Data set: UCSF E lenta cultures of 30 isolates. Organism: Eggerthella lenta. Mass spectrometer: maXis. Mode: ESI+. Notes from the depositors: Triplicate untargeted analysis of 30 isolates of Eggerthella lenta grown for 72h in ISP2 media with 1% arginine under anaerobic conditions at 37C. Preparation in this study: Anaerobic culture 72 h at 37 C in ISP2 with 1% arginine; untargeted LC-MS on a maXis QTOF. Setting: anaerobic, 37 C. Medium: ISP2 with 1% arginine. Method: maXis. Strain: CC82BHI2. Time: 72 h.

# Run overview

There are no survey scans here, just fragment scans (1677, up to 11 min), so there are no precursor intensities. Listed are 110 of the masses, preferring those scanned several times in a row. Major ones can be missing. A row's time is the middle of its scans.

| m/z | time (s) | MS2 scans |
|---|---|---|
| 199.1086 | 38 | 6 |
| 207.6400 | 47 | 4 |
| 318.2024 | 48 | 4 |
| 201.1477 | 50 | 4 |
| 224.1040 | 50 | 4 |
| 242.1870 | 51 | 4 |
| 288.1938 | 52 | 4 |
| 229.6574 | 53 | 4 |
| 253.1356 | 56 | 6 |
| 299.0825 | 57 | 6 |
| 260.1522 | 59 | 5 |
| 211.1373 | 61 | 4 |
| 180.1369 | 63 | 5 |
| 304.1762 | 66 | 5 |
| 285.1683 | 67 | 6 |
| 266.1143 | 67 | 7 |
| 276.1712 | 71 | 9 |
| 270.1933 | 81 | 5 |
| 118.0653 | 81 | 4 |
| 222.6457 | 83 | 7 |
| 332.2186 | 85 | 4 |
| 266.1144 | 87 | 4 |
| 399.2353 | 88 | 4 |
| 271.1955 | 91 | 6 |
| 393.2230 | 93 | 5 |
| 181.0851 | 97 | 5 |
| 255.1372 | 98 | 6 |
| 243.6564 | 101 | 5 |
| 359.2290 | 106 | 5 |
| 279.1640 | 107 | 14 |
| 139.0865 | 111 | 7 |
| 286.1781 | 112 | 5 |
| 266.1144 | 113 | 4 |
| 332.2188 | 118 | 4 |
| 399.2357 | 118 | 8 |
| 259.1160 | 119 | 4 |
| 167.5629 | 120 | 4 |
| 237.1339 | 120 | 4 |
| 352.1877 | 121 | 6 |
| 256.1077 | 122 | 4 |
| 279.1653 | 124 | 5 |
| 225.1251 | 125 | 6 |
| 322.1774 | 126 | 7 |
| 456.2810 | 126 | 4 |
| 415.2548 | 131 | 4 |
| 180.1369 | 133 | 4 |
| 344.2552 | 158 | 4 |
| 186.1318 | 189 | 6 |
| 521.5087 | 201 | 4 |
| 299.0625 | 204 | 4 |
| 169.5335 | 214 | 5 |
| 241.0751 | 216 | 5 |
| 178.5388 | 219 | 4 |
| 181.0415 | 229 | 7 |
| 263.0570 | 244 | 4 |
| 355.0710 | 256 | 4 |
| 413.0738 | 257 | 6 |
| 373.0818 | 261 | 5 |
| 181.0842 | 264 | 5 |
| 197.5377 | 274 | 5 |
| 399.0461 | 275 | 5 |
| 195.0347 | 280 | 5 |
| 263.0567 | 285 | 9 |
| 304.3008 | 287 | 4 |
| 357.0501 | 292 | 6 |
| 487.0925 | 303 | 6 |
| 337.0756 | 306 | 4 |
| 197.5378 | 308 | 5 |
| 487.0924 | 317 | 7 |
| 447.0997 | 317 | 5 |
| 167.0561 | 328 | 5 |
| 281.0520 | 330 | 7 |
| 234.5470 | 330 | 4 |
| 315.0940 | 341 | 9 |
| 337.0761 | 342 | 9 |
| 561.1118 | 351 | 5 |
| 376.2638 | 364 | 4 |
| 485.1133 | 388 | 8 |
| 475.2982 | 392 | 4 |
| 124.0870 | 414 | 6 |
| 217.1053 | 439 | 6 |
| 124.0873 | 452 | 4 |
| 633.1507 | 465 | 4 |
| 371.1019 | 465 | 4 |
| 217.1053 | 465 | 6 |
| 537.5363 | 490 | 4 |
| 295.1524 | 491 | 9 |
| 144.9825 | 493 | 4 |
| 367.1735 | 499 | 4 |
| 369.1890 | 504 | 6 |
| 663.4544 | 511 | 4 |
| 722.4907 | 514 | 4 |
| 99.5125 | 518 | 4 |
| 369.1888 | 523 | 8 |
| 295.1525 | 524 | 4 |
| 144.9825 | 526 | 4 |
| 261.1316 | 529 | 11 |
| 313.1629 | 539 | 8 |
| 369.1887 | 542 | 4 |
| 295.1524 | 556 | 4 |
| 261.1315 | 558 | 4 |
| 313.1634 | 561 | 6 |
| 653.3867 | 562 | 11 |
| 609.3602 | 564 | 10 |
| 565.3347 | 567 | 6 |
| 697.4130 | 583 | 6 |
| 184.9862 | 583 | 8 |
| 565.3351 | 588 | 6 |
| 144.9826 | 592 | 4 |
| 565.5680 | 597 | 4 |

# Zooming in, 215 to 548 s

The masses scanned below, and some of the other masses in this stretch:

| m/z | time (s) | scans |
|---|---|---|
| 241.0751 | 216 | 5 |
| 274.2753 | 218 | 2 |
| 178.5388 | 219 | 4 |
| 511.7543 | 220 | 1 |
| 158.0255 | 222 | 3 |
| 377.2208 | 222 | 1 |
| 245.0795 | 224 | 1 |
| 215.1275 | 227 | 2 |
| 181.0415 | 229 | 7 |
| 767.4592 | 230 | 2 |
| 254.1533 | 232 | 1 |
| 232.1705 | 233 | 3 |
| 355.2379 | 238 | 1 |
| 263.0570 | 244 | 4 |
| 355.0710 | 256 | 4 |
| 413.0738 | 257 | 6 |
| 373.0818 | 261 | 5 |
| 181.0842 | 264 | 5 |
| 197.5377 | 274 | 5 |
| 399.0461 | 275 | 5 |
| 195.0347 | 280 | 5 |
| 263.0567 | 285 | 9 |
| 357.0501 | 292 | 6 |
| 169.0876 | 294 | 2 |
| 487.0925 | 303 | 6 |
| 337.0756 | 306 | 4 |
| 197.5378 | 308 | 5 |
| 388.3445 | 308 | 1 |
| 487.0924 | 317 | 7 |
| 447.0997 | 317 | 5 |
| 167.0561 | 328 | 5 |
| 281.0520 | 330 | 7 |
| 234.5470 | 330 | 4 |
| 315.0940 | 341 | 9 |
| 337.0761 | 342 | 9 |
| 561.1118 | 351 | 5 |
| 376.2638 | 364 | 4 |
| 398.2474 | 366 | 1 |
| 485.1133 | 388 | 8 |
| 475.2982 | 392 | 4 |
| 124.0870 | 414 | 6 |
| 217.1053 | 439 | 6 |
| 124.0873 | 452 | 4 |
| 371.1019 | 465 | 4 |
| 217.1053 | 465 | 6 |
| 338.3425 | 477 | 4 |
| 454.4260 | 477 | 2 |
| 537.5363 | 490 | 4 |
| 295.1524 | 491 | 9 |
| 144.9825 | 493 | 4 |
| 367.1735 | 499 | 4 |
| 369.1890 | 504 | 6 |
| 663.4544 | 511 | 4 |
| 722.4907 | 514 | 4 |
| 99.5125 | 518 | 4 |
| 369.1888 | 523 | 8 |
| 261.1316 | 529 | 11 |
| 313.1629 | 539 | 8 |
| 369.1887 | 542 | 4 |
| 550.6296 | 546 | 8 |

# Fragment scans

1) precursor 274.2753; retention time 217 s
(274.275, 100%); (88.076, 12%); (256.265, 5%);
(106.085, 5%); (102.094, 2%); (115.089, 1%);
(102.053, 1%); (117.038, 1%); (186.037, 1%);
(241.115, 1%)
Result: [M+H]+ of C16H35NO2; a weak lead is Lauryldiethanolamine, CCCCCCCCCCCCN(CCO)CCO or something close to it.
Assigned peaks:
274.275: C16H36NO2+ (precursor)
256.265: C16H34NO+
88.076: C4H10NO+

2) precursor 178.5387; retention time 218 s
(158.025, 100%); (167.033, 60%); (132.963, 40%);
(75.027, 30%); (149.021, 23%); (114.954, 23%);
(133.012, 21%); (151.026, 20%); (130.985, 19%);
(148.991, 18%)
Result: No annotation.

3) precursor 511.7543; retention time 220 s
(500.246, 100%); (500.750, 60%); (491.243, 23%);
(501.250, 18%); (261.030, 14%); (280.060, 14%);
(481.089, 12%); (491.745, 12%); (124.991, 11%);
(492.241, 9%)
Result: Not annotated.

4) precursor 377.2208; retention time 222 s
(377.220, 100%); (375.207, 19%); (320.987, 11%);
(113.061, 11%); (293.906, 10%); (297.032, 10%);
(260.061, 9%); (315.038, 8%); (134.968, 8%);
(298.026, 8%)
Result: Tentative composition C22H30N2NaO2+. Another ion of the same compound would help confirm this.

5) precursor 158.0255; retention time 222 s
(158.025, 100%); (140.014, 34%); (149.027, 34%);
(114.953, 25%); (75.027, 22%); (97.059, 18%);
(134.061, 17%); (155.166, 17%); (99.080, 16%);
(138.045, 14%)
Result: Mass differences fit H2O to 140.014.

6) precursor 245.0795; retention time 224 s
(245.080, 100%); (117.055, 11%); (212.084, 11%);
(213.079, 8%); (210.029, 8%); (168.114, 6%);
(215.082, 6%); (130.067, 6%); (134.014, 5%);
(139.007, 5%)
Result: Tentative composition C12H14NaO4+. A better scan would help confirm this.

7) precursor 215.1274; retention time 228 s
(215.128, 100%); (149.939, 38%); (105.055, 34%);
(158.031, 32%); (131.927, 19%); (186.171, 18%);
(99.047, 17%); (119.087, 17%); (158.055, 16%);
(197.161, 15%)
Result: Tentative composition C11H19O4+. This spectrum alone may not be enough to confirm it. Much of the strong signal is not assigned to this ion.

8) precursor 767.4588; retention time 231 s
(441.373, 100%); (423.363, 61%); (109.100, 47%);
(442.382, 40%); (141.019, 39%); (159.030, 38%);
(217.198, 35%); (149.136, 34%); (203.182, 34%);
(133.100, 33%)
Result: Ion formula C41H67O13+; adduct and structure open.

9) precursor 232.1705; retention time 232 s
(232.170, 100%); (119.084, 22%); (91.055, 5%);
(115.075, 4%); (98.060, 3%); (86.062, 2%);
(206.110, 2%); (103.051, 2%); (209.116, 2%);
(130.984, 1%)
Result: Tentative composition C15H22NO+.

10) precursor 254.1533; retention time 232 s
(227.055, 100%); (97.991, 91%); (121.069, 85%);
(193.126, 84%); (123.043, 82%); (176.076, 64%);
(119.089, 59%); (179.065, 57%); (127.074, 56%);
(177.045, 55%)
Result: Unknown.

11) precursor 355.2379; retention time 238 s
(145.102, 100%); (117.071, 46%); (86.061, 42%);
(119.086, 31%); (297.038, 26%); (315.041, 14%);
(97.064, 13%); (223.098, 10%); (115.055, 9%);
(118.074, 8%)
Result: Tentative composition C22H31N2O2+.
Assigned peaks:
145.102: C11H13+
119.086: C9H11+
117.071: C9H9+
115.055: C9H7+
86.061: C4H8NO+

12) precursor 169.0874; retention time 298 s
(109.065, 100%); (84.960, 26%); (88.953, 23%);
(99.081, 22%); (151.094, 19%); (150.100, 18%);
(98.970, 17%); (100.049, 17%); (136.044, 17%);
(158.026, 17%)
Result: Unknown.

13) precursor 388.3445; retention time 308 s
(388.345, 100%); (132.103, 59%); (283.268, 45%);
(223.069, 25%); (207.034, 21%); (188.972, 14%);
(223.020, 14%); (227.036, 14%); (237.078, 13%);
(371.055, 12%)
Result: Tentative composition C22H46NO4+. A better scan would help confirm this.

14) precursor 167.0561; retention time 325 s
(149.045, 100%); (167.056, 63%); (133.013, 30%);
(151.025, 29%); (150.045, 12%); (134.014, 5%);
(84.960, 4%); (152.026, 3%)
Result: Ion formula C6H15OS2+; adduct and structure open. Another ion of the same compound would help confirm this.
Assigned peaks:
167.056: C6H15OS2+ (precursor)
151.025: C5H11OS2+
149.045: C6H13S2+

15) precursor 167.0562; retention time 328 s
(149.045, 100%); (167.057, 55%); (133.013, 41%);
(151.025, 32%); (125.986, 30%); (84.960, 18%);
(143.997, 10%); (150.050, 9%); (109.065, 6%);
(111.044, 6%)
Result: Ion formula C6H15OS2+; adduct and structure open. Another ion of the same compound would help confirm this.
Assigned peaks:
167.057: C6H15OS2+ (precursor)
151.025: C5H11OS2+
149.045: C6H13S2+
133.013: C5H9S2+

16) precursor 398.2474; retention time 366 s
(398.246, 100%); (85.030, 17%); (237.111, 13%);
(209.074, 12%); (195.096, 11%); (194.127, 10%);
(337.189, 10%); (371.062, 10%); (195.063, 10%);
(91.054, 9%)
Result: Tentative composition C26H33NNaO+. Another ion of the same compound would help confirm this.

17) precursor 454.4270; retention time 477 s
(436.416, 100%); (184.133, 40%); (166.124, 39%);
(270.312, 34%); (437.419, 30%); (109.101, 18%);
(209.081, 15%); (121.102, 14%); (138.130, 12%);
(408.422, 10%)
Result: Ion formula C28H56NO3+; adduct and structure open.
Assigned peaks:
436.416: C28H54NO2+
408.422: C27H54NO+
184.133: C10H18NO2+
121.102: C9H13+
109.101: C8H13+

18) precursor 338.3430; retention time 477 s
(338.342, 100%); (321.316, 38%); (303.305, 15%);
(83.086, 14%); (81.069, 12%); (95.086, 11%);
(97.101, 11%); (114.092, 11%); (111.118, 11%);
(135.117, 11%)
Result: C22H44NO+; most likely C22H43NO as [M+H]+. No structure assigned. Likely class: Fatty Acyls.
Assigned peaks:
338.342: C22H44NO+ (precursor)
321.316: C22H41O+
303.305: C22H39+
135.117: C10H15+
114.092: C6H12NO+
111.118: C8H15+
97.101: C7H13+
95.086: C7H11+
83.086: C6H11+

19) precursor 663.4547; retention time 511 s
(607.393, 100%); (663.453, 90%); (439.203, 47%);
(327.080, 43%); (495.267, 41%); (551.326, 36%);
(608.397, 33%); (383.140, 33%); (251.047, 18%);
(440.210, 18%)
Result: Level 3: C42H63O4P | [M+H]+ | Tris(2,4-di-tert-butylphenyl)phosphate or isomer | CC(C)(C)c1cc(C(C)(C)C)ccc1OP(=O)(Oc1ccc(C(C)(C)C)cc1C(C)(C)C)Oc1ccc(C(C)(C)C)cc1C(C)(C)C. Belongs to Organic phosphoric acids and derivatives.
Assigned peaks:
663.453: C42H64O4P+ (precursor)
607.393: C38H56O4P+
495.267: C30H40O4P+
440.210: C26H33O4P+•
439.203: C26H32O4P+
383.140: C22H24O4P+

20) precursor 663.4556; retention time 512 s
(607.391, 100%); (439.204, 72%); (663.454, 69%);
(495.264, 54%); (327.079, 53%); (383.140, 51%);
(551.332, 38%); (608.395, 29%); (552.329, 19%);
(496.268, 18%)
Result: Tentative: Tris(2,4-di-tert-butylphenyl)phosphate (C42H63O4P, [M+H]+), CC(C)(C)c1ccc(OP(=O)(Oc2ccc(C(C)(C)C)cc2C(C)(C)C)Oc2ccc(C(C)(C)C)cc2C(C)(C)C)c(C(C)(C)C)c1, or a close isomer. Class: Organic acids and derivatives / Organic phosphoric acids and derivatives.
Assigned peaks:
663.454: C42H64O4P+ (precursor)
607.391: C38H56O4P+
551.332: C34H48O4P+
495.264: C30H40O4P+
439.204: C26H32O4P+
383.140: C22H24O4P+
327.079: C18H16O4P+

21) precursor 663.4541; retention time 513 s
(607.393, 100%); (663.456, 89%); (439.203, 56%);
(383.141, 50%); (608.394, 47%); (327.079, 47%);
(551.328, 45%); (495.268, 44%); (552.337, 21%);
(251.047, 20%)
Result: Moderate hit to Tris(2,4-di-tert-butylphenyl)phosphate, CC(C)(C)c1ccc(OP(=O)(Oc2ccc(C(C)(C)C)cc2C(C)(C)C)Oc2ccc(C(C)(C)C)cc2C(C)(C)C)c(C(C)(C)C)c1; C42H63O4P as [M+H]+. The formula is firmer than the structure. Class: Organic phosphoric acids and derivatives.
Assigned peaks:
663.456: C42H64O4P+ (precursor)
607.393: C38H56O4P+
552.337: C34H49O4P+•
551.328: C34H48O4P+
495.268: C30H40O4P+
439.203: C26H32O4P+
383.141: C22H24O4P+
327.079: C18H16O4P+

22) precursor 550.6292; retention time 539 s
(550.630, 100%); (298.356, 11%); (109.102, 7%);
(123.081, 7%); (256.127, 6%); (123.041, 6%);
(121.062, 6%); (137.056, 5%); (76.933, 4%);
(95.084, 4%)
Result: Tentative composition C38H80N+.

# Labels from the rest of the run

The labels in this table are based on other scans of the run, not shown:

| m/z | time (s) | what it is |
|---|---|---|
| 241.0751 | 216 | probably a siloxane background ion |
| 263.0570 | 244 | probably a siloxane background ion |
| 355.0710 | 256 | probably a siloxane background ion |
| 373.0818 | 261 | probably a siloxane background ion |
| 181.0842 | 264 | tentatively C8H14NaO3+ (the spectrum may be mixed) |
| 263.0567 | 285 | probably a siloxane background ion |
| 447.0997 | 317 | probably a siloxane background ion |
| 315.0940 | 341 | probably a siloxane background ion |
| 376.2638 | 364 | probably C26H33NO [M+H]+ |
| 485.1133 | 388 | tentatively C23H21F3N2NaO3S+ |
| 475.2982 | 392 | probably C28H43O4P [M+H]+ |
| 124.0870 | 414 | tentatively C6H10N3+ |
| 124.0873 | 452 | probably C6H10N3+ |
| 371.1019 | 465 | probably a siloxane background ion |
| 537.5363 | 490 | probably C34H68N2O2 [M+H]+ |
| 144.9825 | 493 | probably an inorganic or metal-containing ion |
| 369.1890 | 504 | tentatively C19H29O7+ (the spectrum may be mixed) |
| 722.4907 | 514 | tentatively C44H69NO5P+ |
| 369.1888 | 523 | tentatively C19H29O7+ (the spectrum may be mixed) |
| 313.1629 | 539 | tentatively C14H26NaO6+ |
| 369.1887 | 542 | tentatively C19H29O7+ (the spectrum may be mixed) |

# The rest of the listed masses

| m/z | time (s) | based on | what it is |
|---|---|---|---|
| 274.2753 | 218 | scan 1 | tentatively Lauryldiethanolamine or an isomer, C16H35NO2 [M+H]+, usually a lab contaminant |
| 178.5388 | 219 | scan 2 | not assigned |
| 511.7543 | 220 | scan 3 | not assigned |
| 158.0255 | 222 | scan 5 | not assigned |
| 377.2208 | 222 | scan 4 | tentatively C22H30N2NaO2+ |
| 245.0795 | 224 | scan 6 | tentatively C12H14NaO4+ |
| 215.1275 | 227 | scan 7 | tentatively C11H19O4+ (the spectrum may be mixed) |
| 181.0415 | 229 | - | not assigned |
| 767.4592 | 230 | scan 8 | probably C41H67O13+ |
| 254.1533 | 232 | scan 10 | not assigned |
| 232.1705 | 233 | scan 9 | tentatively C15H22NO+ |
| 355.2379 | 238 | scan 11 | tentatively C22H31N2O2+ |
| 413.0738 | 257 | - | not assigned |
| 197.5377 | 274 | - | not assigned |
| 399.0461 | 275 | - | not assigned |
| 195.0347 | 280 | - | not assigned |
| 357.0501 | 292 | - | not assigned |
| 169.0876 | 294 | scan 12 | not assigned |
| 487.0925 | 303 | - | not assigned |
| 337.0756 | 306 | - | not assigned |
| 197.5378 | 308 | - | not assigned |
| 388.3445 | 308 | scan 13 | tentatively C22H46NO4+ |
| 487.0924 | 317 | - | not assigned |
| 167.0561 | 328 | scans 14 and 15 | probably C6H15OS2+ |
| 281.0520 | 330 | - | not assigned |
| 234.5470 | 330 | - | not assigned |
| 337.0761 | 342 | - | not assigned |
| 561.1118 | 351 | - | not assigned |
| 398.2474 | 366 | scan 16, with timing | probably [M+Na]+ of the molecule that gives 376.2638 (C26H33NO) |
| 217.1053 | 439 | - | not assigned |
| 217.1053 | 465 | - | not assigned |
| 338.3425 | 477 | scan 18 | probably C22H43NO [M+H]+ |
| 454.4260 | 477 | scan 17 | C28H56NO3+ |
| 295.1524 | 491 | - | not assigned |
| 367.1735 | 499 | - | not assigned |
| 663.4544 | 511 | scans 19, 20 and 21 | tentatively Tris(2,4-di-tert-butylphenyl)phosphate or an isomer, C42H63O4P [M+H]+, usually a lab contaminant |
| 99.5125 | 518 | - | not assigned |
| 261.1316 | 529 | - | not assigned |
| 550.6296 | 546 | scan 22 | tentatively C38H80N+ |

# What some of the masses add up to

- At 364 s, 2 masses probably come from one molecule, C26H33NO: 376.2638 [M+H]+ and 398.2474 [M+Na]+.